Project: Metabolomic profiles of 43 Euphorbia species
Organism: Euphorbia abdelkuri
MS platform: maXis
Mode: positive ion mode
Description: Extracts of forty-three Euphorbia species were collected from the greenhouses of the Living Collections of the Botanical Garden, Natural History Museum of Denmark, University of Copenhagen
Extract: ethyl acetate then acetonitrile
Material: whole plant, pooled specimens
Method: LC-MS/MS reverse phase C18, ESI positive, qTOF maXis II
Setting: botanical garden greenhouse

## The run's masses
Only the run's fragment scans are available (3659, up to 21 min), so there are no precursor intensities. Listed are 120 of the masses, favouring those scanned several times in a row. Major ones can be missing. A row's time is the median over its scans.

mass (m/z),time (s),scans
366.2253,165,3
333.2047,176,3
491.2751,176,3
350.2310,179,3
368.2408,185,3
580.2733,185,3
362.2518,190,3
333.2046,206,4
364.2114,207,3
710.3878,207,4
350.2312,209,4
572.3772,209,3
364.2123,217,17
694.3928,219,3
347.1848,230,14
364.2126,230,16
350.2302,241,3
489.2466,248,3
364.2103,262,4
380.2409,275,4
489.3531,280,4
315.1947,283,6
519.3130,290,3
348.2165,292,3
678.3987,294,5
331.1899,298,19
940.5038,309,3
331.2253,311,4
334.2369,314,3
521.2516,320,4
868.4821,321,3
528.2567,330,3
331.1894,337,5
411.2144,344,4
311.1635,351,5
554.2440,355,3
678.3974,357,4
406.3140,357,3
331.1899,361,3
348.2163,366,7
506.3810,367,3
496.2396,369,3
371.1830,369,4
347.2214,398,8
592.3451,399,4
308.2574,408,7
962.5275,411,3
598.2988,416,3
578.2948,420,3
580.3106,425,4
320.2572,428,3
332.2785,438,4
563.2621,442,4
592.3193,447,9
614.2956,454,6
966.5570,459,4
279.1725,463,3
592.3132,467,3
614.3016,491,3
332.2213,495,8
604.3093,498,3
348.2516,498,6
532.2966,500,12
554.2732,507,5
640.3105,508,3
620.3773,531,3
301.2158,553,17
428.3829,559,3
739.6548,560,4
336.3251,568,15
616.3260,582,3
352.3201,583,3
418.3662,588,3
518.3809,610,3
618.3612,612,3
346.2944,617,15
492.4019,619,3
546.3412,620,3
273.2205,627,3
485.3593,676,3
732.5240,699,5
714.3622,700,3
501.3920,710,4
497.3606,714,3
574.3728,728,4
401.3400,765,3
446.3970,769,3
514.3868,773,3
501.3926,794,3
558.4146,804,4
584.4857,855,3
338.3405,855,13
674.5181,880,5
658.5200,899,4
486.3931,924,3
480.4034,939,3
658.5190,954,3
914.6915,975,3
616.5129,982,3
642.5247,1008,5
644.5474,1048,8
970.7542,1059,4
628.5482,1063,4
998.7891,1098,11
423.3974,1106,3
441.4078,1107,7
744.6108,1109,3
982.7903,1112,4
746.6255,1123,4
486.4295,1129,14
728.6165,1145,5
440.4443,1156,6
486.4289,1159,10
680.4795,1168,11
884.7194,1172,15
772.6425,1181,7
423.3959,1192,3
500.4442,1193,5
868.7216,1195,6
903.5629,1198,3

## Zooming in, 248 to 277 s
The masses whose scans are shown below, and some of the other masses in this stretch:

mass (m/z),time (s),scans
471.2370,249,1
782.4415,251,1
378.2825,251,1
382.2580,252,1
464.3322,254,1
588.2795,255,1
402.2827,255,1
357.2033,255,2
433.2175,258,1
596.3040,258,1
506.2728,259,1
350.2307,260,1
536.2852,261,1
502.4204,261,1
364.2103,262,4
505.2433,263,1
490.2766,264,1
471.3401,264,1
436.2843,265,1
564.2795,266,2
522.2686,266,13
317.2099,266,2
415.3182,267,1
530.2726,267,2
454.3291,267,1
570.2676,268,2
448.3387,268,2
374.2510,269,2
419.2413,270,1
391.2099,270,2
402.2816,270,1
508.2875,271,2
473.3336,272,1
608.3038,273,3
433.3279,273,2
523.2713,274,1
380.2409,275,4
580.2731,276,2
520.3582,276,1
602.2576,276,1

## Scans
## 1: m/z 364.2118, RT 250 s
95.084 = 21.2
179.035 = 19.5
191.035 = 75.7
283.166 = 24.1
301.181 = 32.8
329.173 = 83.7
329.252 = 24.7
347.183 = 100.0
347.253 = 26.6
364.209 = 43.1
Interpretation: Reads as metal adduct ion. (p = 0.55)

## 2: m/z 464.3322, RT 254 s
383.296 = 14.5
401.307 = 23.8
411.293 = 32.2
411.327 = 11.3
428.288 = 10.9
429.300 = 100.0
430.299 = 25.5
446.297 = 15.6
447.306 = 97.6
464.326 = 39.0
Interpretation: Mass differences fit NH3 to 447.306.

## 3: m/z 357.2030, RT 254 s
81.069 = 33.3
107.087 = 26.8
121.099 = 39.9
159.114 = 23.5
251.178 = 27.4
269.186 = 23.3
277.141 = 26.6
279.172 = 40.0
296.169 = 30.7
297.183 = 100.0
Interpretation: Ion formula probably C22H29O4+.

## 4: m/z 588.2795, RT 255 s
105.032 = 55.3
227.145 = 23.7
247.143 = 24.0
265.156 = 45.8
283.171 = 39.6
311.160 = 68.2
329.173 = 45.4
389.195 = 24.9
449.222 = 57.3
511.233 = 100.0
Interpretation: Ion formula probably C31H42NO10+.

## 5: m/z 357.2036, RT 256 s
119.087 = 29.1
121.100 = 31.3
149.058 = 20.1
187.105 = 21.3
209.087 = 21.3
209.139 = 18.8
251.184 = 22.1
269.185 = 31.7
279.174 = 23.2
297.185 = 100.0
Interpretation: Ion formula probably C22H29O4+.

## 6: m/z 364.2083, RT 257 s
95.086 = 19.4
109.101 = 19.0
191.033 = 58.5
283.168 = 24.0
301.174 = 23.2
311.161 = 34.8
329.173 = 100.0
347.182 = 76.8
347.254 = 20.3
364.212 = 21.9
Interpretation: Candidate ion formulas, none certain: C20H30NO5+ 0.38. Mass differences fit NH3 to 347.182. By mass alone: 109.101 C8H13+.

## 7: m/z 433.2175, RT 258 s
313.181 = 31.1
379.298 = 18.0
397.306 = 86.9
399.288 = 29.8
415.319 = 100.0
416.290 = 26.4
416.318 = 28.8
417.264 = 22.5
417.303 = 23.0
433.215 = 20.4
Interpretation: Ion formula probably C22H34NaO7+. Much of the strong signal is not assigned to this ion.

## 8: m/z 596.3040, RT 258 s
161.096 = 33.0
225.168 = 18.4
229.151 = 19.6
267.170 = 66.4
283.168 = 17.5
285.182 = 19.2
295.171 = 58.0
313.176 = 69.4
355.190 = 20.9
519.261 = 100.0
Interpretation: No confident match or formula.

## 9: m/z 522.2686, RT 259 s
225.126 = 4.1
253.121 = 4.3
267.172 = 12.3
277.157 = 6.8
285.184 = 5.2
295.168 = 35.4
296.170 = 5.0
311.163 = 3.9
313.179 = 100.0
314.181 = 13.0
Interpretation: Ion formula probably C27H40NO9+. (p = 0.53).
Peak formulas, by exact mass:
- m/z 225.126 C16H17O+
- m/z 253.121 C17H17O2+
- m/z 267.172 C19H23O+
- m/z 277.157 C20H21O+
- m/z 285.184 C19H25O2+
- m/z 295.168 C20H23O2+
- m/z 313.179 C20H25O3+

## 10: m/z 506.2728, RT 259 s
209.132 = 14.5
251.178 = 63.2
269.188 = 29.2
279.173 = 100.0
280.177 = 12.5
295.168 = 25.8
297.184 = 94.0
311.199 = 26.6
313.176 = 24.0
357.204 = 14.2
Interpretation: Ion formula probably C27H40NO8+. (p = 0.78).
Peak formulas, by exact mass:
- m/z 209.132 C16H17+
- m/z 251.178 C19H23+
- m/z 269.188 C19H25O+
- m/z 279.173 C20H23O+
- m/z 295.168 C20H23O2+
- m/z 297.184 C20H25O2+
- m/z 311.199 C21H27O2+
- m/z 357.204 C22H29O4+

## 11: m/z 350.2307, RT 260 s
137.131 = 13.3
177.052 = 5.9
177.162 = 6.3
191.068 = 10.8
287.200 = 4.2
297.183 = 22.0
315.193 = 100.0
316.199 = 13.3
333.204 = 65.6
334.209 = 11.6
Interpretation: Likely formula C20H28O4 ([M+NH4]+, ion C20H32NO4+). (p = 0.97).
Peak formulas, by exact mass:
- m/z 137.131 C10H17+
- m/z 177.162 C13H21+
- m/z 191.068 C11H11O3+
- m/z 297.183 C20H25O2+ loss of 2 H2O + NH3
- m/z 315.193 C20H27O3+ loss of H2O + NH3
- m/z 333.204 C20H29O4+ loss of NH3

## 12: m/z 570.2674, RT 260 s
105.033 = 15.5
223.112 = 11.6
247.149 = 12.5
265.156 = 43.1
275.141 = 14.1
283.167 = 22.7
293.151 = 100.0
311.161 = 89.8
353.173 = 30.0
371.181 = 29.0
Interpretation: Likely formula C31H36O9 ([M+NH4]+, ion C31H40NO9+). (p = 0.92).
Peak formulas, by exact mass:
- m/z 105.033 C7H5O+
- m/z 265.156 C19H21O+
- m/z 275.141 C20H19O+
- m/z 283.167 C19H23O2+
- m/z 293.151 C20H21O2+
- m/z 311.161 C20H23O3+
- m/z 353.173 C22H25O4+

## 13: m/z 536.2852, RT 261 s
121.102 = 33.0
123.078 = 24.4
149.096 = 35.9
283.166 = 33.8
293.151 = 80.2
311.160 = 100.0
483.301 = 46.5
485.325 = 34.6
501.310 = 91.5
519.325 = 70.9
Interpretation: By mass alone: 149.096 C10H13O+.

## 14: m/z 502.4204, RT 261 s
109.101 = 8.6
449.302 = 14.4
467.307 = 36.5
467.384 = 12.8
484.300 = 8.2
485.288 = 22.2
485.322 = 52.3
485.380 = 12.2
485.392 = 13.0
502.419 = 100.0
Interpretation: Mass differences fit H2O + NH3 to 467.384. By mass alone: 109.101 C8H13+.

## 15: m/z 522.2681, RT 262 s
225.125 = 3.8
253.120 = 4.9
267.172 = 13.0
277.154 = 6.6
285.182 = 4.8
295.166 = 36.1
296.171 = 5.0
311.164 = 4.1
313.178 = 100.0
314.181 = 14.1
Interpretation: Ion formula probably C27H40NO9+. (p = 0.53).
Peak formulas, by exact mass:
- m/z 253.120 C17H17O2+
- m/z 267.172 C19H23O+
- m/z 285.182 C19H25O2+
- m/z 295.166 C20H23O2+
- m/z 313.178 C20H25O3+

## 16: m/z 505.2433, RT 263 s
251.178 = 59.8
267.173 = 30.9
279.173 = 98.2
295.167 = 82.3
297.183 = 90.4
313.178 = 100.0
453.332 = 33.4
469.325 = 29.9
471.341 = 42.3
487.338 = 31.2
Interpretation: Unassigned.

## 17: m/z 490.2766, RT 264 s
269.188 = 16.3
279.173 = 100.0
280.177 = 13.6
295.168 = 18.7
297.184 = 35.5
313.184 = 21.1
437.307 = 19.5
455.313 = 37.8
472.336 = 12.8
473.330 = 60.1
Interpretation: Ion formula C27H40NO7+; adduct and structure open. (p = 0.97).
Peak formulas, by exact mass:
- m/z 269.188 C19H25O+
- m/z 279.173 C20H23O+
- m/z 295.168 C20H23O2+
- m/z 297.184 C20H25O2+

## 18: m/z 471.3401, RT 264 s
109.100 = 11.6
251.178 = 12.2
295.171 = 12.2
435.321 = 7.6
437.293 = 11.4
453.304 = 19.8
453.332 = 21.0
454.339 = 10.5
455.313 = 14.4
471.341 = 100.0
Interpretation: By mass alone: 109.100 C8H13+.

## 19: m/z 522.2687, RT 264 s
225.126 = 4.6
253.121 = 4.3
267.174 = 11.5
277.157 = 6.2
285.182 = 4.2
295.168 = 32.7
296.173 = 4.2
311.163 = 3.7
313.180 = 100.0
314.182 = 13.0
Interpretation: Ion formula probably C27H40NO9+.

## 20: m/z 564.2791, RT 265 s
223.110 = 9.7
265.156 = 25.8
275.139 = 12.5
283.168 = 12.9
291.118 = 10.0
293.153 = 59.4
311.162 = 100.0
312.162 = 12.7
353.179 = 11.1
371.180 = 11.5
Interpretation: Likely formula C29H38O10 ([M+NH4]+, ion C29H42NO10+). (p = 0.95). Likely class: Prenol lipids.
Peak formulas, by exact mass:
- m/z 223.110 C16H15O+
- m/z 265.156 C19H21O+
- m/z 283.168 C19H23O2+
- m/z 293.153 C20H21O2+
- m/z 311.162 C20H23O3+
- m/z 312.162 C12H26NO8+
- m/z 353.179 C15H29O9+

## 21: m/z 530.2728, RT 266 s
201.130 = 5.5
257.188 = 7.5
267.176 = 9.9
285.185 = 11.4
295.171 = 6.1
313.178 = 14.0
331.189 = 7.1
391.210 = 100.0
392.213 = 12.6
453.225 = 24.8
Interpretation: Likely formula C29H36O8 ([M+NH4]+, ion C29H40NO8+). (p = 0.96).
Peak formulas, by exact mass:
- m/z 257.188 C18H25O+
- m/z 313.178 C20H25O3+
- m/z 331.189 C20H27O4+
- m/z 391.210 C22H31O6+
- m/z 453.225 C27H33O6+ loss of C2H7NO2

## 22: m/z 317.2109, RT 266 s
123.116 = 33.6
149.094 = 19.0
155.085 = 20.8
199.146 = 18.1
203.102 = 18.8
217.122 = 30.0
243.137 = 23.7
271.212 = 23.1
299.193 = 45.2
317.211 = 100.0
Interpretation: Ion formula C20H29O3+; adduct and structure open. This scan alone may not settle the call.

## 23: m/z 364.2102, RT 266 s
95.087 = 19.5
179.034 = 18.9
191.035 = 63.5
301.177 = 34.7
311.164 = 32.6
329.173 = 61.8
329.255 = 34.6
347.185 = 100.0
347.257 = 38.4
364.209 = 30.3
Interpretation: Ion formula probably C20H30NO5+. This scan alone may not settle the call.

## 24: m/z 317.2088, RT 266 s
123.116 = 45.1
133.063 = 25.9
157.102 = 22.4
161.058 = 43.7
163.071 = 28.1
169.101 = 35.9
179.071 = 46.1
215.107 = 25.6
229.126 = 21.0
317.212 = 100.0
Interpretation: By mass alone: 123.116 C9H15+.

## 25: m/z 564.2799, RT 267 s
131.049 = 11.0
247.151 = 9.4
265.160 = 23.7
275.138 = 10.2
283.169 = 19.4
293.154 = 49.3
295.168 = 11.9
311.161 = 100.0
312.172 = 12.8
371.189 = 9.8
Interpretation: Likely formula C29H38O10 ([M+NH4]+, ion C29H42NO10+). (p = 0.93).
Peak formulas, by exact mass:
- m/z 131.049 C9H7O+
- m/z 247.151 C12H23O5+
- m/z 295.168 C20H23O2+
- m/z 311.161 C20H23O3+
- m/z 371.189 C15H31O10+

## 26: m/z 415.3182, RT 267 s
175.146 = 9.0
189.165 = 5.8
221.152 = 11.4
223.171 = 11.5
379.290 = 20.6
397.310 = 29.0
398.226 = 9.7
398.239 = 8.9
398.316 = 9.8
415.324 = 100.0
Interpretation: No annotation.

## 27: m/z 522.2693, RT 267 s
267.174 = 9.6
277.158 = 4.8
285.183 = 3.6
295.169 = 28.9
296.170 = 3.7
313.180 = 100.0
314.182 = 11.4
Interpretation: Ion formula probably C27H40NO9+.

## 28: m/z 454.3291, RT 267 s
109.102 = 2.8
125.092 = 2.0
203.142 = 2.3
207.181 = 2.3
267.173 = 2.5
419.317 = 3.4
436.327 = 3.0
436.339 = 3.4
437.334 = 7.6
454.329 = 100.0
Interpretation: Ion formula probably C29H44NO3+.

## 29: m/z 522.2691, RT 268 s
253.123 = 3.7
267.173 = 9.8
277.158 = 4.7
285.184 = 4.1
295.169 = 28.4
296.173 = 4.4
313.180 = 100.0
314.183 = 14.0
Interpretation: Not annotated.

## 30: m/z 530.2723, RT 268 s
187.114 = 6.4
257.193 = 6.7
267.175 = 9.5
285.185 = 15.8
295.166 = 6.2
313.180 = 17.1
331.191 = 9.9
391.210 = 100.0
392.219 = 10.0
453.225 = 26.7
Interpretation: Likely formula C29H36O8 ([M+NH4]+, ion C29H40NO8+). (p = 0.96). Likely class: Prenol lipids.
Peak formulas, by exact mass:
- m/z 295.166 C20H23O2+
- m/z 391.210 C22H31O6+
- m/z 392.219 C25H30NO3+
- m/z 453.225 C27H33O6+ loss of C2H7NO2

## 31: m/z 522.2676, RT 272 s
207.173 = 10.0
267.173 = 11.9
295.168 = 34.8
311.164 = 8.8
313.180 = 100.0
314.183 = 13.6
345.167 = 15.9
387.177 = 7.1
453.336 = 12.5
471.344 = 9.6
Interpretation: Ion formula probably C27H40NO9+.

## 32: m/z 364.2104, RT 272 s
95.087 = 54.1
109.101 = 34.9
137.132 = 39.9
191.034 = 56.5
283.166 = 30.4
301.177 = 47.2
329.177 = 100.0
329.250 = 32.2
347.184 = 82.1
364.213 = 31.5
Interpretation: Likely formula C20H26O5 ([M+NH4]+, ion C20H30NO5+).

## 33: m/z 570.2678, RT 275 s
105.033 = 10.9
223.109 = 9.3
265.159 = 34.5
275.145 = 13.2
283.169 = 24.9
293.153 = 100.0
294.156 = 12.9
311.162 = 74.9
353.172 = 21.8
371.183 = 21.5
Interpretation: Likely formula C31H36O9 ([M+NH4]+, ion C31H40NO9+). (p = 0.92).
Peak formulas, by exact mass:
- m/z 105.033 C7H5O+
- m/z 293.153 C20H21O2+
- m/z 311.162 C20H23O3+
- m/z 353.172 C22H25O4+
- m/z 371.183 C22H27O5+

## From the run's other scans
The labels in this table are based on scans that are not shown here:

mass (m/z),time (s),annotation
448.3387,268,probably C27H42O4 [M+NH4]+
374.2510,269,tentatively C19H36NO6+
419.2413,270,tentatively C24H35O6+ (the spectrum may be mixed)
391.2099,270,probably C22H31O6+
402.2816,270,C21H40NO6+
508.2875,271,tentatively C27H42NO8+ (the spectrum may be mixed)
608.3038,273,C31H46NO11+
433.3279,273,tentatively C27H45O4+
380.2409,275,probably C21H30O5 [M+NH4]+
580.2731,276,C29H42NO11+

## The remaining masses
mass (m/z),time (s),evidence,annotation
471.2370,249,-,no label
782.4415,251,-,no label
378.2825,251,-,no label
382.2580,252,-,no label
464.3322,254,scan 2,no label
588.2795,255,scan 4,tentatively C31H42NO10+
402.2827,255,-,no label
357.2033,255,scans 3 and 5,tentatively C22H29O4+
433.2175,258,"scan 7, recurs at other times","tentatively C22H34NaO7+ (the spectrum may be mixed) (perhaps background, or a peak's tail)"
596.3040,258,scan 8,no label
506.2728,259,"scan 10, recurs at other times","tentatively C27H40NO8+ (perhaps background, or a peak's tail)"
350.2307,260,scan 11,probably C20H28O4 [M+NH4]+
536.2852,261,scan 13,no label
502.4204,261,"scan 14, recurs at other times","no label (perhaps background, or a peak's tail)"
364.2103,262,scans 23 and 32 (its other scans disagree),probably C20H26O5 [M+NH4]+
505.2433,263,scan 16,no label
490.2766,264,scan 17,C27H40NO7+
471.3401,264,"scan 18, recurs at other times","no label (perhaps background, or a peak's tail)"
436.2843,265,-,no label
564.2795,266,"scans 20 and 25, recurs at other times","probably C29H38O10 [M+NH4]+ (perhaps background, or a peak's tail)"
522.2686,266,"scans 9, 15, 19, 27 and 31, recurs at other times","tentatively C27H40NO9+ (perhaps background, or a peak's tail)"
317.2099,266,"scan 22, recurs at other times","probably C20H29O3+ (perhaps background, or a peak's tail)"
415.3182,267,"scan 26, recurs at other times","no label (perhaps background, or a peak's tail)"
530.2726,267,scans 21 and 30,probably C29H36O8 [M+NH4]+
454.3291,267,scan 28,tentatively C29H44NO3+
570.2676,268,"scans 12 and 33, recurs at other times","probably C31H36O9 [M+NH4]+ (perhaps background, or a peak's tail)"
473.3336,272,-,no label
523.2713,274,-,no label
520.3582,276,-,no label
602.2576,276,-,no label